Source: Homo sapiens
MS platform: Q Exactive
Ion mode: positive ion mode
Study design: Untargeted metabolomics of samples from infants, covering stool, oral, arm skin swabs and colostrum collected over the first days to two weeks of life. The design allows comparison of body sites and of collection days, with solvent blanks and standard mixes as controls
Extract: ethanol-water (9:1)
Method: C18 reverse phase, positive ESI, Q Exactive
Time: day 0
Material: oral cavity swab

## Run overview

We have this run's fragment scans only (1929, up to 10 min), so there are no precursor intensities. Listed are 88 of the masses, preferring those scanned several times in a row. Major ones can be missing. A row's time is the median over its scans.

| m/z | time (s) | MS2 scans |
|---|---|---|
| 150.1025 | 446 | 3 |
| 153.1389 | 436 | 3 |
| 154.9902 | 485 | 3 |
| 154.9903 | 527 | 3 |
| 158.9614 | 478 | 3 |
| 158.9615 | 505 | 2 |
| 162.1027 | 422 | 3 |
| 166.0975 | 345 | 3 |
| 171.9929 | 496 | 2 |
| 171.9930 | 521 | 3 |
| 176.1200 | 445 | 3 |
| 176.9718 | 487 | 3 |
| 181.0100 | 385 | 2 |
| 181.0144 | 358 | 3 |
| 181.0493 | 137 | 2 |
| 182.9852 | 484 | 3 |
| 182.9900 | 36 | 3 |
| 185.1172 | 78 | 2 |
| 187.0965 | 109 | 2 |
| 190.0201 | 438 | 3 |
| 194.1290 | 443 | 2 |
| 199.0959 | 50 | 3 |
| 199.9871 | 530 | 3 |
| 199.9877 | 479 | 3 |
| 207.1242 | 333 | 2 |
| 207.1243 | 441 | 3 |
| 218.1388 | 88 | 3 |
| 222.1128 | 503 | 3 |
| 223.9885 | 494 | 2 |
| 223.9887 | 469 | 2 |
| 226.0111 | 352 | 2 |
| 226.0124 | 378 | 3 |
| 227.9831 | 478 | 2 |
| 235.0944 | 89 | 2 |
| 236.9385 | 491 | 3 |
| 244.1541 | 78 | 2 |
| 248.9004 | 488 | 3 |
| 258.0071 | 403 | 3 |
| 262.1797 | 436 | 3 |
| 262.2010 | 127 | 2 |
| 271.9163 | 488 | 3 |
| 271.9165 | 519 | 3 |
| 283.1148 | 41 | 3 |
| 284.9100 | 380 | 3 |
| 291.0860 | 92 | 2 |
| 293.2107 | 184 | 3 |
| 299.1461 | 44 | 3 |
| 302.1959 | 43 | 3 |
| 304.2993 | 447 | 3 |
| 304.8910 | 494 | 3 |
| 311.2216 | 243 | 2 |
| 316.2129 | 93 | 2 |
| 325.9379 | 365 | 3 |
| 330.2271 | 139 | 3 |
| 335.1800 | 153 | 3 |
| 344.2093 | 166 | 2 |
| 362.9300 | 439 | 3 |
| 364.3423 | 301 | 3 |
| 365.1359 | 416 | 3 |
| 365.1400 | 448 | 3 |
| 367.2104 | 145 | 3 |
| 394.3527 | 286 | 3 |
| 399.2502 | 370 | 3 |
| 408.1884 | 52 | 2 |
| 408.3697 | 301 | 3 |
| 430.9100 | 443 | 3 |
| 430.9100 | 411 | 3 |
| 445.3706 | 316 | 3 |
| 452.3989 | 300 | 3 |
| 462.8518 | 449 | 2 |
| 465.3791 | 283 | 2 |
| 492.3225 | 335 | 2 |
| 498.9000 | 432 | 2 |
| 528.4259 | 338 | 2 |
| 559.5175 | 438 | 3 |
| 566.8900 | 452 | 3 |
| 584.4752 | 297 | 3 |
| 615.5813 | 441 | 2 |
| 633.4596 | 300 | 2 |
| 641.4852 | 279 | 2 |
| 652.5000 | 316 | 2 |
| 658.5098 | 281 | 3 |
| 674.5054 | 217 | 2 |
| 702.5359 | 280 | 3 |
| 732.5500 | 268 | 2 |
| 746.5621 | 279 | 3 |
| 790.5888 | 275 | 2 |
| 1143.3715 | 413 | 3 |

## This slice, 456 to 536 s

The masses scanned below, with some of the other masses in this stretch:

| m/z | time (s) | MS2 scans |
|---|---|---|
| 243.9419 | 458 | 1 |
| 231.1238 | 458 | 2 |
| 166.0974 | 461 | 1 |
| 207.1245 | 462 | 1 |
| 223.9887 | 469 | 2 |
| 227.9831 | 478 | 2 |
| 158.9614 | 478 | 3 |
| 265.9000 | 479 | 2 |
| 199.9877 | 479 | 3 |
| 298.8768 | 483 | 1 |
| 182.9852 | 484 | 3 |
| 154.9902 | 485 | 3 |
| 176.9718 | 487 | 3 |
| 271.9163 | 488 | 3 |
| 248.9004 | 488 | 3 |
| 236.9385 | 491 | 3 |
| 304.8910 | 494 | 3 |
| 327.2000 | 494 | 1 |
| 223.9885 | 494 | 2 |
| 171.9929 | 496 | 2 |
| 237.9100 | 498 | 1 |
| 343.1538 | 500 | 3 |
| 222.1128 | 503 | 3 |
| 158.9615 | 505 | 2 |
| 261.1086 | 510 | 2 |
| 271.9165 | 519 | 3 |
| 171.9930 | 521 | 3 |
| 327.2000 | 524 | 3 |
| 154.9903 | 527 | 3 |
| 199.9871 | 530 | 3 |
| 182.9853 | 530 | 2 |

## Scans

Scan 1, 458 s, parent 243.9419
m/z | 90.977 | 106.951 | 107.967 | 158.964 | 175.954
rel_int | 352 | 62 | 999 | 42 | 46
Reads as inorganic or metal-containing ion.

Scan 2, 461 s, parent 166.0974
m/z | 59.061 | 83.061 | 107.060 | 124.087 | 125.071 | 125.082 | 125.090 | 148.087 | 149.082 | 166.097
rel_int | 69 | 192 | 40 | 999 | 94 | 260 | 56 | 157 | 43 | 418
The ion is C8H12N3O+.
Peak assignments: m/z 59.061 C2H7N2+; m/z 83.061 C4H7N2+ (loss of C4H5NO); m/z 107.060 C6H7N2+ (loss of C2H5NO); m/z 124.087 C6H10N3+ (loss of C2H2O); m/z 125.071 C6H9N2O+ (loss of C2H3N); m/z 148.087 C8H10N3+ (loss of H2O); m/z 166.097 precursor

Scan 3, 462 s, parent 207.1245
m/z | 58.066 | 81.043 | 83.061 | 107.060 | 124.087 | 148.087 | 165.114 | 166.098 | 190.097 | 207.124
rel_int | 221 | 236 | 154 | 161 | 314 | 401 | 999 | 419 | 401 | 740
The ion is C10H15N4O+.
Peak assignments: m/z 58.066 C3H8N+; m/z 83.061 C4H7N2+; m/z 107.060 C6H7N2+; m/z 124.087 C6H10N3+ (loss of C4H5NO); m/z 148.087 C8H10N3+ (loss of C2H5NO); m/z 165.114 C8H13N4+ (loss of C2H2O); m/z 166.098 C8H12N3O+ (loss of C2H3N); m/z 190.097 C10H12N3O+ (loss of NH3); m/z 207.124 precursor

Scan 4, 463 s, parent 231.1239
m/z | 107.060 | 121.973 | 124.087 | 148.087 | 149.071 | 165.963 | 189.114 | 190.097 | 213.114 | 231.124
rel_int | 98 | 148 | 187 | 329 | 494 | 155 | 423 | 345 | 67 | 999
Ion formula probably C12H15N4O+.
Peak assignments: m/z 107.060 C6H7N2+; m/z 124.087 C6H10N3+; m/z 148.087 C8H10N3+ (loss of C4H5NO); m/z 149.071 C8H9N2O+ (loss of C4H6N2); m/z 189.114 C10H13N4+ (loss of C2H2O); m/z 190.097 C10H12N3O+ (loss of C2H3N); m/z 213.114 C12H13N4+ (loss of H2O); m/z 231.124 precursor

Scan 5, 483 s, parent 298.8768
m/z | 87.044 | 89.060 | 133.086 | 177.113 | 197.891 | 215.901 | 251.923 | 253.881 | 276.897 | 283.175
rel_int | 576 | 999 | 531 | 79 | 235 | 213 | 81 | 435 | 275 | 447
Reads as inorganic or metal-containing ion. This scan alone may not settle the call.

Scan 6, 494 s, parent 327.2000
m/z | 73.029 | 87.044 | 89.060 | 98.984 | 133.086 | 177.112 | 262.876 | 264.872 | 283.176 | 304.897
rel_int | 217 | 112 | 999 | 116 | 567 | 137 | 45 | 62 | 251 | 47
heptaethylene glycol, OCCOCCOCCOCCOCCOCCOCCO or a close isomer (C14H30O8, [M+H]+). Class: Organooxygen compounds.
Peak assignments: m/z 73.029 C3H5O2+; m/z 87.044 C4H7O2+; m/z 89.060 C4H9O2+; m/z 133.086 C6H13O3+; m/z 177.112 C8H17O4+; m/z 283.176 C12H27O7+ (loss of C2H4O)
Ranked candidates for C14H30O8 [M+H]+: heptaethylene glycol, OCCOCCOCCOCCOCCOCCOCCO, p=50%; none of these, p=50%

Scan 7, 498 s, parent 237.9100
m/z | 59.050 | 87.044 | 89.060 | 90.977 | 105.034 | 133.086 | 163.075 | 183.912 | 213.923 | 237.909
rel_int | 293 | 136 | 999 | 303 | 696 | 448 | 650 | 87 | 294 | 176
Unknown.

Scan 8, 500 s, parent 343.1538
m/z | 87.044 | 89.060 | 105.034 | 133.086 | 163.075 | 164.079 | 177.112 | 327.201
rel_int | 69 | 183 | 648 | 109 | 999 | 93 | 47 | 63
The ion is C20H23O5+. Class: Benzene and substituted derivatives.
Peak assignments: m/z 87.044 C4H7O2+; m/z 105.034 C7H5O+; m/z 163.075 C10H11O2+

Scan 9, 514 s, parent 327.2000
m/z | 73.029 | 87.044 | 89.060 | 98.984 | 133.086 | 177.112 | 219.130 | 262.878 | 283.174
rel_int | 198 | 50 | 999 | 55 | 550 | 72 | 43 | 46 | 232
heptaethylene glycol, OCCOCCOCCOCCOCCOCCOCCO or a close isomer (C14H30O8, [M+H]+). Class: Organooxygen compounds.
Peak assignments: m/z 73.029 C3H5O2+; m/z 87.044 C4H7O2+; m/z 89.060 C4H9O2+; m/z 133.086 C6H13O3+; m/z 177.112 C8H17O4+; m/z 283.174 C12H27O7+ (loss of C2H4O)
Ranked candidates for C14H30O8 [M+H]+: heptaethylene glycol, OCCOCCOCCOCCOCCOCCOCCO, p=50%; none of these, p=50%

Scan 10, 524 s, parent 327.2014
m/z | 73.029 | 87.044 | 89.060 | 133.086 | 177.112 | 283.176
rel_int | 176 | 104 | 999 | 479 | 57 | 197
heptaethylene glycol, OCCOCCOCCOCCOCCOCCOCCO or a close isomer (C14H30O8, [M+H]+). Class: Organooxygen compounds.
Peak assignments: m/z 73.029 C3H5O2+; m/z 87.044 C4H7O2+; m/z 89.060 C4H9O2+; m/z 133.086 C6H13O3+; m/z 177.112 C8H17O4+; m/z 283.176 C12H27O7+ (loss of C2H4O)
Ranked candidates for C14H30O8 [M+H]+: heptaethylene glycol, OCCOCCOCCOCCOCCOCCOCCO, p=50%; none of these, p=50%

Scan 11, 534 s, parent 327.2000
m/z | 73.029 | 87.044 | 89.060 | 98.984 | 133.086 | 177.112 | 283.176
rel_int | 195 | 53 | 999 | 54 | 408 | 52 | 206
heptaethylene glycol, OCCOCCOCCOCCOCCOCCOCCO or a close isomer (C14H30O8, [M+H]+). Class: Organooxygen compounds.
Peak assignments: m/z 73.029 C3H5O2+; m/z 87.044 C4H7O2+; m/z 89.060 C4H9O2+; m/z 133.086 C6H13O3+; m/z 177.112 C8H17O4+; m/z 283.176 C12H27O7+ (loss of C2H4O)
Ranked candidates for C14H30O8 [M+H]+: heptaethylene glycol, OCCOCCOCCOCCOCCOCCOCCO, p=49%; none of these, p=51%

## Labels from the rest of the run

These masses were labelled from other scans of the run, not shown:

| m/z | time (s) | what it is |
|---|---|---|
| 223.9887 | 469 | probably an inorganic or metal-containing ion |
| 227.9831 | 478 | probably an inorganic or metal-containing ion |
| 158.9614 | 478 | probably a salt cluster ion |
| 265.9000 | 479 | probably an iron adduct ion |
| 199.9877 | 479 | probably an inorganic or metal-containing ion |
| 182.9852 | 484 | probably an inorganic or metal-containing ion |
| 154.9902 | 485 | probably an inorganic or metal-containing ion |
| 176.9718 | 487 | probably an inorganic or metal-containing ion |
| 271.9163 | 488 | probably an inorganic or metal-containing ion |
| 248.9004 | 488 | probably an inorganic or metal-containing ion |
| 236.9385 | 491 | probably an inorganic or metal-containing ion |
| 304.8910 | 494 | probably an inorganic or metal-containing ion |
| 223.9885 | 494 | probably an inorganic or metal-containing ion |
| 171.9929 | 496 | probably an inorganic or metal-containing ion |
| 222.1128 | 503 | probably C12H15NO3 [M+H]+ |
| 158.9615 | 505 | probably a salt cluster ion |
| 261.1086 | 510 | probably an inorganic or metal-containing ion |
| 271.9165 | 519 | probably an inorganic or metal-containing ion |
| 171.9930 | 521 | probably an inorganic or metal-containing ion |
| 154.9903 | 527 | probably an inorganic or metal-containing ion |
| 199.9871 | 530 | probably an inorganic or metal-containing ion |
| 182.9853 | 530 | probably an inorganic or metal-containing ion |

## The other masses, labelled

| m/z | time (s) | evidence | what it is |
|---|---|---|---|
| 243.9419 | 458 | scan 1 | probably an inorganic or metal-containing ion |
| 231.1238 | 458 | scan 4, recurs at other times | tentatively C12H15N4O+ (perhaps background, or a peak's tail) |
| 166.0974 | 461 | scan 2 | C8H12N3O+ |
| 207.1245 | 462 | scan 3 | C10H15N4O+ |
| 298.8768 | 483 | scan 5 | probably an inorganic or metal-containing ion |
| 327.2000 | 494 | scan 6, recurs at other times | heptaethylene glycol or an isomer, C14H30O8 [M+H]+, usually a lab contaminant (perhaps background, or a peak's tail) |
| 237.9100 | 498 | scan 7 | unknown |
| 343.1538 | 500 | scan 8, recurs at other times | C20H23O5+ (perhaps background, or a peak's tail) |
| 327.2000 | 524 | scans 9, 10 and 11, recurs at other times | heptaethylene glycol or an isomer, C14H30O8 [M+H]+, usually a lab contaminant (perhaps background, or a peak's tail) |